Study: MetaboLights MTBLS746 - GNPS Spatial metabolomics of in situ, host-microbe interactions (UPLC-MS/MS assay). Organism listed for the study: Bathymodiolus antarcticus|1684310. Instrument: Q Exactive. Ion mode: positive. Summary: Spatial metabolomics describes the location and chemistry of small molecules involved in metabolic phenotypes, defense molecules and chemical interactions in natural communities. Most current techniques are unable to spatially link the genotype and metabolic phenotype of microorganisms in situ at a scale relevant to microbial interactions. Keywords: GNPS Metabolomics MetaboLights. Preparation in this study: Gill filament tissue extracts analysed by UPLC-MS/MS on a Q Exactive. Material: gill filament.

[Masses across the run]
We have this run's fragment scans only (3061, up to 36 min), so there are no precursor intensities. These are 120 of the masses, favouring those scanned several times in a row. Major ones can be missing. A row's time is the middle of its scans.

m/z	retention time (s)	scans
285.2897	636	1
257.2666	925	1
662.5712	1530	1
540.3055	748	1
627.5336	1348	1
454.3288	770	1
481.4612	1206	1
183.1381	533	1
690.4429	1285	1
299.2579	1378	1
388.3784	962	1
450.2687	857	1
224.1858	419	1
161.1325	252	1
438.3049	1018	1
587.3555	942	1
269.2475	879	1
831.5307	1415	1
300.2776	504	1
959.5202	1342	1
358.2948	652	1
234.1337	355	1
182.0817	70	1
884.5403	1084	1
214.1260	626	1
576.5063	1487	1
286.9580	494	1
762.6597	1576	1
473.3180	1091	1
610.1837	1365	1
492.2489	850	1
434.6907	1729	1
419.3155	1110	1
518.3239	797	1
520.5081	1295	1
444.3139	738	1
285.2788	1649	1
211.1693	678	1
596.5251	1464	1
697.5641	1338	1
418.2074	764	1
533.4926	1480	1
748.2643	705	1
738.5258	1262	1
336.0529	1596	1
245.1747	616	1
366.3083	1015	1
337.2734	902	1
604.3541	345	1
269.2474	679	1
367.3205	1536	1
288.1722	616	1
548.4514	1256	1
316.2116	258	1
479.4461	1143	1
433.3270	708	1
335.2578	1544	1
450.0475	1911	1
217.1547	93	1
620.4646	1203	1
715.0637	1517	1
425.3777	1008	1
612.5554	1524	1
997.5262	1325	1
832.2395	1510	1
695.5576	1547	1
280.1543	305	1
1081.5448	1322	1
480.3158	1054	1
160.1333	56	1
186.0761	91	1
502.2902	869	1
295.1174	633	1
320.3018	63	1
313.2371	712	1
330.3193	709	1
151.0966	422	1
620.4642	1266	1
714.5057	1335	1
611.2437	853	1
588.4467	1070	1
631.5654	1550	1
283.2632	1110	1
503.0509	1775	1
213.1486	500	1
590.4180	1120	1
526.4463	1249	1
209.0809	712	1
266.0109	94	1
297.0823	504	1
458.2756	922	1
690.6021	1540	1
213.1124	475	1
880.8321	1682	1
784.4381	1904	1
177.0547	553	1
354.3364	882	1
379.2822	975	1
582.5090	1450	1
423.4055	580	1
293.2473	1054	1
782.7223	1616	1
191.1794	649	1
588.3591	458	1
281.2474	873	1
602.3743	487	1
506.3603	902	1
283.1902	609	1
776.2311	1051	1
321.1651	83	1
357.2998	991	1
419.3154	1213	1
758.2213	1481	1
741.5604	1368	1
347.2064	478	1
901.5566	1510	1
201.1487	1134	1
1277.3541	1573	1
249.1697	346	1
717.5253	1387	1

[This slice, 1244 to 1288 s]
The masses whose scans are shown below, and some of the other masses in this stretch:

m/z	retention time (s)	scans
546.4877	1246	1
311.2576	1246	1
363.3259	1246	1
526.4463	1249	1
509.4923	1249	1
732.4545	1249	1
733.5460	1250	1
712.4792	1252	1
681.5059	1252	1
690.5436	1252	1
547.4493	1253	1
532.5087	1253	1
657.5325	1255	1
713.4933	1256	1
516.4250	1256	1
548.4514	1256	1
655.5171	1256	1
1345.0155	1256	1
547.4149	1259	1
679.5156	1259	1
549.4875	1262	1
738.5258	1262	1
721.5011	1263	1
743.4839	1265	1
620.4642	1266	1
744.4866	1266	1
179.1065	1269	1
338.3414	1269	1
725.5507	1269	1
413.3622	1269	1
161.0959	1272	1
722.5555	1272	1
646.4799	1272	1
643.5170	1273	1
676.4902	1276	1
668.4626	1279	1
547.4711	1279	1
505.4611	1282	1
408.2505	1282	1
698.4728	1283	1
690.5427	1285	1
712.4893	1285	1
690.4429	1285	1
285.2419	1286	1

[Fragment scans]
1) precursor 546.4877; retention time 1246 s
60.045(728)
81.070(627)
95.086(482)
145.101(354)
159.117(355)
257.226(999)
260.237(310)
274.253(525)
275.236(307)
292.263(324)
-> The ion is C35H64NO3+. (p = 0.97).
Peak formulas, by exact mass: 60.045 C2H6NO+ | 81.070 C6H9+ | 95.086 C7H11+ | 145.101 C11H13+ | 159.117 C12H15+ | 260.237 C18H30N+

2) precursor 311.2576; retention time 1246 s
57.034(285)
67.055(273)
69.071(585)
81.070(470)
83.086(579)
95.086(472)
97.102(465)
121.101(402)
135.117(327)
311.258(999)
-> The ion is C19H35O3+. (p = 1.00). Likely class: Glycerolipids.
Peak formulas, by exact mass: 57.034 C3H5O+ | 67.055 C5H7+ | 69.071 C5H9+ | 81.070 C6H9+ | 83.086 C6H11+ | 95.086 C7H11+ | 97.102 C7H13+ | 121.101 C9H13+ | 135.117 C10H15+ | 311.258 C19H35O3+ precursor

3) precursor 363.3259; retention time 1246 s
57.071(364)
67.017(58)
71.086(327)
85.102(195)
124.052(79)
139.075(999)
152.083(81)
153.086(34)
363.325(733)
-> [M+H]+ of C24H42O2; a weak lead is 4-hexadecyl-1,2-dimethoxybenzene, CCCCCCCCCCCCCCCCc1ccc(OC)c(OC)c1 or something close to it. (p = 0.51).
Peak formulas, by exact mass: 57.071 C4H9+ | 71.086 C5H11+ | 85.102 C6H13+ | 139.075 C8H11O2+ | 363.325 C24H43O2+ precursor

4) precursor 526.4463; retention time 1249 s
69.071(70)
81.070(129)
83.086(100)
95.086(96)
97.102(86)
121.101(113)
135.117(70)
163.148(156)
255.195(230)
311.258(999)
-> diacylglycerol; DG 12:1_16:1; C31H56O5; [M+NH4]+. Chain lengths come from the fragments; sn-positions and double-bond positions are open.
Peak formulas, by exact mass: 69.071 C5H9+ | 81.070 C6H9+ | 83.086 C6H11+ | 95.086 C7H11+ | 97.102 C7H13+ | 121.101 C9H13+ | 135.117 C10H15+ | 163.148 C12H19+ | 255.195 C15H27O3+

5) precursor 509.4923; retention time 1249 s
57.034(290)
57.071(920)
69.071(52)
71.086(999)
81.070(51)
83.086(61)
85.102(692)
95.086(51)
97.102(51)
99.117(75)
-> Best ion formula, uncertain: C33H65O3+. (p = 0.80).
Peak formulas, by exact mass: 57.034 C3H5O+ | 57.071 C4H9+ | 69.071 C5H9+ | 71.086 C5H11+ | 81.070 C6H9+ | 83.086 C6H11+ | 85.102 C6H13+ | 95.086 C7H11+ | 97.102 C7H13+ | 99.117 C7H15+

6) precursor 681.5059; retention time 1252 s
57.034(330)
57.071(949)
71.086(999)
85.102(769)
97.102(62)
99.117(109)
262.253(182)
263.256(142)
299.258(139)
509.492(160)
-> Likely formula C36H73O9P ([M+H]+, ion C36H74O9P+). (p = 0.97).
Peak formulas, by exact mass: 57.034 C3H5O+ | 57.071 C4H9+ | 71.086 C5H11+ | 85.102 C6H13+ | 97.102 C7H13+ | 99.117 C7H15+ | 509.492 C33H65O3+

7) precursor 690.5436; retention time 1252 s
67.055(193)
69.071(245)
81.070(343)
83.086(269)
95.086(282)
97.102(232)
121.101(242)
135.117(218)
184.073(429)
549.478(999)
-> A weak lead: PC O-30:1, C38H76NO7P, [M+H]+. (p = 0.56).
Peak formulas, by exact mass: 67.055 C5H7+ | 69.071 C5H9+ | 81.070 C6H9+ | 83.086 C6H11+ | 95.086 C7H11+ | 97.102 C7H13+ | 121.101 C9H13+ | 135.117 C10H15+ | 184.073 C5H15NO4P+ | 549.478 C34H63NO4+•

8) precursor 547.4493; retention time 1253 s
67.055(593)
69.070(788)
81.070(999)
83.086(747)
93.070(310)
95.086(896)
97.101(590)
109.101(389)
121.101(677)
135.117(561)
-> Best ion formula, uncertain: C33H64KO3+. Another ion of the same compound would help confirm this. (p = 0.61).
Peak formulas, by exact mass: 67.055 C5H7+ | 69.070 C5H9+ | 81.070 C6H9+ | 83.086 C6H11+ | 93.070 C7H9+ | 95.086 C7H11+ | 97.101 C7H13+ | 109.101 C8H13+ | 121.101 C9H13+ | 135.117 C10H15+

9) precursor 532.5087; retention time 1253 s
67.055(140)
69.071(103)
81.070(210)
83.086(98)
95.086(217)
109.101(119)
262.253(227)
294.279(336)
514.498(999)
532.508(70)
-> The ion is C35H66NO2+. (p = 1.00).
Peak formulas, by exact mass: 67.055 C5H7+ | 69.071 C5H9+ | 81.070 C6H9+ | 83.086 C6H11+ | 95.086 C7H11+ | 109.101 C8H13+ | 514.498 C35H64NO+ | 532.508 C35H66NO2+ precursor

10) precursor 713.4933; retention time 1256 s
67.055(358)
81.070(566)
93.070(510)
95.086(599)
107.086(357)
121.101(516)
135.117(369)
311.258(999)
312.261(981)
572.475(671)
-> Best ion formula, uncertain: C39H71NO8P+. What was isolated is the M+1 isotope of that ion. (p = 0.50)

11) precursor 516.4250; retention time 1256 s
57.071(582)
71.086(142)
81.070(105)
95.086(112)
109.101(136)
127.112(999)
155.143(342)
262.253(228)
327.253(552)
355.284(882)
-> The ion is C29H58NO6+. (p = 1.00). Likely class: Glycerolipids.
Peak formulas, by exact mass: 57.071 C4H9+ | 71.086 C5H11+ | 81.070 C6H9+ | 95.086 C7H11+ | 109.101 C8H13+ | 127.112 C8H15O+ | 155.143 C10H19O+ | 262.253 C18H32N+

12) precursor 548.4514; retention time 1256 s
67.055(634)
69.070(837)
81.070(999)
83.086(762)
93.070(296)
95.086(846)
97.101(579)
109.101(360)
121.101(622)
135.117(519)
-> Tentative formulas, best first: C30H62NO7+ 0.65. Under C30H62NO7+: fragment formulas: 135.117 C10H15+, 121.101 C9H13+, 109.101 C8H13+, 97.101 C7H13+, 95.086 C7H11+, 93.070 C7H9+, 83.086 C6H11+, 81.070 C6H9+, 69.070 C5H9+, 67.055 C5H7+.

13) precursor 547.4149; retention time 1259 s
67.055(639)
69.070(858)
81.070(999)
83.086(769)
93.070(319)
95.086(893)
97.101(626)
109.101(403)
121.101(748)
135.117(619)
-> Low-mass fragments fit 121.101 C9H13+, 109.101 C8H13+, 97.101 C7H13+, 95.086 C7H11+, 93.070 C7H9+, 83.086 C6H11+, 81.070 C6H9+, 69.070 C5H9+, 67.055 C5H7+.

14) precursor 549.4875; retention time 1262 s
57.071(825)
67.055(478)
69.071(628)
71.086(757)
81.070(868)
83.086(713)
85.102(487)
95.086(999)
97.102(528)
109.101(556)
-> The ion is C35H65O4+. (p = 1.00). Likely class: Glycerolipids.
Peak formulas, by exact mass: 57.071 C4H9+ | 67.055 C5H7+ | 69.071 C5H9+ | 71.086 C5H11+ | 81.070 C6H9+ | 83.086 C6H11+ | 85.102 C6H13+ | 95.086 C7H11+ | 97.102 C7H13+ | 109.101 C8H13+

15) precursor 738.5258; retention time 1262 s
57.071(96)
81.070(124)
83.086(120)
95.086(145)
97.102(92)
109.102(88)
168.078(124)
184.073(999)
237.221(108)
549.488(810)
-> Best ion formula, uncertain: C38H77NO10P+. (p = 0.56).
Peak formulas, by exact mass: 57.071 C4H9+ | 81.070 C6H9+ | 83.086 C6H11+ | 95.086 C7H11+ | 97.102 C7H13+ | 109.102 C8H13+ | 168.078 C5H15NO3P+ | 184.073 C5H15NO4P+ | 237.221 C16H29O+ | 549.488 C35H65O4+

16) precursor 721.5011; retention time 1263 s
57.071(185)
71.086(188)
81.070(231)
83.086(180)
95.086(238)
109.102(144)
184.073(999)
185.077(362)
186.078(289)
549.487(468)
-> Low-mass fragments fit 109.102 C8H13+, 95.086 C7H11+, 83.086 C6H11+, 81.070 C6H9+, 71.086 C5H11+.

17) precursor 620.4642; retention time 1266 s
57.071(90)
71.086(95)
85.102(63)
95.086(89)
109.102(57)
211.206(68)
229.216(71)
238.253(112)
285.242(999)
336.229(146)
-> The ion is C33H67NO7P+.

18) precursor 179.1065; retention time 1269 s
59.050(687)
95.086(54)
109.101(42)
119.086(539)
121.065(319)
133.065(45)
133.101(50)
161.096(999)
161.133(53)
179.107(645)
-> Likely formula C11H14O2 ([M+H]+, ion C11H15O2+). (p = 0.96). Likely class: Organooxygen compounds.
Ranked candidates for C11H14O2 [M+H]+: 1-[4-(2-hydroxypropan-2-yl)phenyl]ethanone, CC(=O)c1ccc(C(C)(C)O)cc1, p=31% | 1-[3-(2-hydroxypropan-2-yl)phenyl]ethanone, CC(=O)c1cccc(C(C)(C)O)c1, p=8% | none of these, p=61%
Peak formulas, by exact mass: 59.050 C3H7O+ | 95.086 C7H11+ | 109.101 C8H13+ | 119.086 C9H11+ | 121.065 C8H9O+ | 133.065 C9H9O+ | 133.101 C10H13+ | 161.096 C11H13O+ | 179.107 C11H15O2+ precursor

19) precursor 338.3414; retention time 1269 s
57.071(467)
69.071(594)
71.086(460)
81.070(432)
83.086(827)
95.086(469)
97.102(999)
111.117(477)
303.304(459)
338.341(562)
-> C22H43NO, seen as [M+H]+: FA 22:1 amide. The chain is known only by its carbons and double bonds. Compound class: fatty acid amide.
Peak formulas, by exact mass: 57.071 C4H9+ | 69.071 C5H9+ | 71.086 C5H11+ | 81.070 C6H9+ | 83.086 C6H11+ | 95.086 C7H11+ | 97.102 C7H13+ | 111.117 C8H15+ | 338.341 C22H44NO+ precursor

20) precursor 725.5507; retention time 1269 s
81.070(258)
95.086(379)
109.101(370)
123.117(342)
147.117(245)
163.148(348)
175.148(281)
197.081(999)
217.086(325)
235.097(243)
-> Low-mass fragments fit 147.117 C11H15+, 123.117 C9H15+, 109.101 C8H13+, 95.086 C7H11+, 81.070 C6H9+.

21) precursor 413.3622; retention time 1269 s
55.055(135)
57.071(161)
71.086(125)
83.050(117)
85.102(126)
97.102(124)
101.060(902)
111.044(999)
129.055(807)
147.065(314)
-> Likely formula C25H48O4 ([M+H]+, ion C25H49O4+). (p = 0.97). Likely class: Fatty Acyls.
Peak formulas, by exact mass: 55.055 C4H7+ | 57.071 C4H9+ | 71.086 C5H11+ | 83.050 C5H7O+ | 85.102 C6H13+ | 97.102 C7H13+ | 101.060 C5H9O2+ | 111.044 C6H7O2+ | 129.055 C6H9O3+ | 147.065 C6H11O4+

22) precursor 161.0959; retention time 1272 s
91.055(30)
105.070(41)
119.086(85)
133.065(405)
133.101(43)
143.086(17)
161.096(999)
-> The ion is C11H13O+. (p = 1.00).
Peak formulas, by exact mass: 91.055 C7H7+ | 105.070 C8H9+ | 119.086 C9H11+ | 133.065 C9H9O+ | 133.101 C10H13+ | 143.086 C11H11+ | 161.096 C11H13O+ precursor

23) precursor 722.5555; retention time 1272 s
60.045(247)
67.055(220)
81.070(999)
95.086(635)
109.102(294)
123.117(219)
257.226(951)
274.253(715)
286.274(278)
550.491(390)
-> Probably HexCer 36:3;O3, C42H77NO9, as [M+H-H2O]+. (p = 0.86).
Peak formulas, by exact mass: 60.045 C2H6NO+ | 67.055 C5H7+ | 81.070 C6H9+ | 95.086 C7H11+ | 109.102 C8H13+ | 123.117 C9H15+ | 257.226 C19H29+ | 274.253 C19H32N+

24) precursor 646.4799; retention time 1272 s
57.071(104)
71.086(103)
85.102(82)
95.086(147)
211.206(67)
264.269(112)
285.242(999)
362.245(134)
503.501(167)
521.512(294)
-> A weak lead: PE O-30:2, C35H68NO7P, [M+H]+. (p = 0.71).
Peak formulas, by exact mass: 57.071 C4H9+ | 71.086 C5H11+ | 85.102 C6H13+ | 95.086 C7H11+ | 211.206 C14H27O+ | 264.269 C18H34N+ | 285.242 C17H33O3+ | 362.245 C18H37NO4P+

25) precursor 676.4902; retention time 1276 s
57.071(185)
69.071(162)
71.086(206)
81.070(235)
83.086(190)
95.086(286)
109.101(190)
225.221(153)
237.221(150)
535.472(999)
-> [M+H]+ of PE 31:1, C36H70NO8P (rule-based lipid annotation). Only the total of carbons and double bonds is known.
Peak formulas, by exact mass: 57.071 C4H9+ | 69.071 C5H9+ | 71.086 C5H11+ | 81.070 C6H9+ | 83.086 C6H11+ | 95.086 C7H11+ | 109.101 C8H13+ | 225.221 C15H29O+ | 237.221 C16H29O+ | 535.472 C34H63O4+

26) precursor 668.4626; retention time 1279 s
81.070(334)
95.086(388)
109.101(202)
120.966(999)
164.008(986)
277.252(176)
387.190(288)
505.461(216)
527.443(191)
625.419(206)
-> The ion is C35H68NNaO7P+. (p = 0.96). Likely class: Glycerophospholipids.
Peak formulas, by exact mass: 81.070 C6H9+ | 95.086 C7H11+ | 109.101 C8H13+ | 164.008 C2H8NNaO4P+

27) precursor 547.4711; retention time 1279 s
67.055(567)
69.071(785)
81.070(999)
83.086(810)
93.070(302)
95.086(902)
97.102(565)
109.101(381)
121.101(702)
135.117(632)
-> The ion is C35H63O4+. (p = 0.99). Likely class: Glycerolipids.
Peak formulas, by exact mass: 67.055 C5H7+ | 69.071 C5H9+ | 81.070 C6H9+ | 83.086 C6H11+ | 93.070 C7H9+ | 95.086 C7H11+ | 97.102 C7H13+ | 109.101 C8H13+ | 121.101 C9H13+ | 135.117 C10H15+

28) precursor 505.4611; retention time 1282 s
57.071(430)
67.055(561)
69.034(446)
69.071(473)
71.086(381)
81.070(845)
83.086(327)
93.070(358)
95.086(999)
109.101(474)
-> The ion is C33H61O3+. (p = 0.96).
Peak formulas, by exact mass: 57.071 C4H9+ | 67.055 C5H7+ | 69.034 C4H5O+ | 69.071 C5H9+ | 71.086 C5H11+ | 81.070 C6H9+ | 83.086 C6H11+ | 93.070 C7H9+ | 95.086 C7H11+ | 109.101 C8H13+

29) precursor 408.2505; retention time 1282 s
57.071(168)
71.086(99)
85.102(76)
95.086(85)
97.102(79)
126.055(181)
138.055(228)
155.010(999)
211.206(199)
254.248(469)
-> Low-mass fragments fit 138.055 C7H8NO2+, 126.055 C6H8NO2+, 97.102 C7H13+, 95.086 C7H11+, 85.102 C6H13+, 71.086 C5H11+, 57.071 C4H9+.

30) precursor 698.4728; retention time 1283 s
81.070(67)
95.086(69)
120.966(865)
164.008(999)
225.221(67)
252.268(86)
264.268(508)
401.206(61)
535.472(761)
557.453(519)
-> Likely formula C36H70NO8P ([M+Na]+, ion C36H70NNaO8P+).

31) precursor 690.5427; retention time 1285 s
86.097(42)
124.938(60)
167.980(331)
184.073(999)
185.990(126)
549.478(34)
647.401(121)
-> Lipid: PC O-30:1 (C38H76NO7P, [M+H]+).
Peak formulas, by exact mass: 86.097 C5H12N+ | 184.073 C5H15NO4P+

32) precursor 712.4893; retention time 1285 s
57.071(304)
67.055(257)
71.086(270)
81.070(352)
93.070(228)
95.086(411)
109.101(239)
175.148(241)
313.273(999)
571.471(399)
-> Best ion formula, uncertain: C39H71NO8P+. (p = 0.88). Likely class: Glycerophospholipids.
Peak formulas, by exact mass: 57.071 C4H9+ | 67.055 C5H7+ | 71.086 C5H11+ | 81.070 C6H9+ | 93.070 C7H9+ | 95.086 C7H11+ | 109.101 C8H13+ | 175.148 C13H19+

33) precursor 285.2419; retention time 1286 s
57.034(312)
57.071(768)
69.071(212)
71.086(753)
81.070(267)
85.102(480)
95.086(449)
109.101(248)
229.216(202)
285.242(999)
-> Likely formula C17H34O4 ([M+H-H2O]+, ion C17H33O3+). (p = 0.86). Likely class: Glycerolipids.
Peak formulas, by exact mass: 57.034 C3H5O+ | 57.071 C4H9+ | 69.071 C5H9+ | 71.086 C5H11+ | 81.070 C6H9+ | 85.102 C6H13+ | 95.086 C7H11+ | 109.101 C8H13+ | 229.216 C14H29O2+ | 285.242 C17H33O3+ precursor

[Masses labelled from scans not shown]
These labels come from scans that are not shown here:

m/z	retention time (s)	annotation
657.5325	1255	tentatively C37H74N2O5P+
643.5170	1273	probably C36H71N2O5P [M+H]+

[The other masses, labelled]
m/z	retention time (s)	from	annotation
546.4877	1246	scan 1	C35H64NO3+
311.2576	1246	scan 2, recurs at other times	C19H35O3+ (perhaps background, or a peak's tail)
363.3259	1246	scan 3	tentatively 4-hexadecyl-1,2-dimethoxybenzene or an isomer, C24H42O2 [M+H]+
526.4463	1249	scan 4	DG 12:1_16:1, C31H56O5 [M+NH4]+
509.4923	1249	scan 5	tentatively C33H65O3+
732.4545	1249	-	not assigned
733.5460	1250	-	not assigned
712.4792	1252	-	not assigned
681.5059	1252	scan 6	probably C36H73O9P [M+H]+
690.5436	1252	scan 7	tentatively PC O-30:1, C38H76NO7P [M+H]+
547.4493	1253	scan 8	tentatively C33H64KO3+
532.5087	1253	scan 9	C35H66NO2+
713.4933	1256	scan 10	perhaps an isotope peak of C39H71NO8P+
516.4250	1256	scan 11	C29H58NO6+
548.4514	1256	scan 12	not assigned
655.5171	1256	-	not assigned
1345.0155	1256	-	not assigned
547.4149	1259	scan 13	not assigned
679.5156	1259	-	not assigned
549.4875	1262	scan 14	C35H65O4+
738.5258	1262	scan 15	tentatively C38H77NO10P+
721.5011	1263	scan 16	not assigned
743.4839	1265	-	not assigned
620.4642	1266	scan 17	probably C33H67NO7P+
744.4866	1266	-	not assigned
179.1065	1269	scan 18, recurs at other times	probably C11H14O2 [M+H]+ (perhaps background, or a peak's tail)
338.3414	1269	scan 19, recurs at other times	putatively FA 22:1 amide, C22H43NO [M+H]+, usually a lab contaminant (perhaps background, or a peak's tail)
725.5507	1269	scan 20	not assigned
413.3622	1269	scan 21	probably C25H48O4 [M+H]+
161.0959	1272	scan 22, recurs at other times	C11H13O+ (perhaps background, or a peak's tail)
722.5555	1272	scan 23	likely HexCer 36:3;O3, C42H77NO9 [M+H-H2O]+
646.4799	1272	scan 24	tentatively PE O-30:2, C35H68NO7P [M+H]+
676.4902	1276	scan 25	PE 31:1, C36H70NO8P [M+H]+
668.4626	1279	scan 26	C35H68NNaO7P+
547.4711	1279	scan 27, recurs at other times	C35H63O4+ (perhaps background, or a peak's tail)
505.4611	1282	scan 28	C33H61O3+
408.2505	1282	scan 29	not assigned
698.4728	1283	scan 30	probably C36H70NO8P [M+Na]+
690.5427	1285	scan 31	PC O-30:1, C38H76NO7P [M+H]+
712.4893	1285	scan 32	tentatively C39H71NO8P+
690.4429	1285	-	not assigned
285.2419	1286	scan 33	probably C17H34O4 [M+H-H2O]+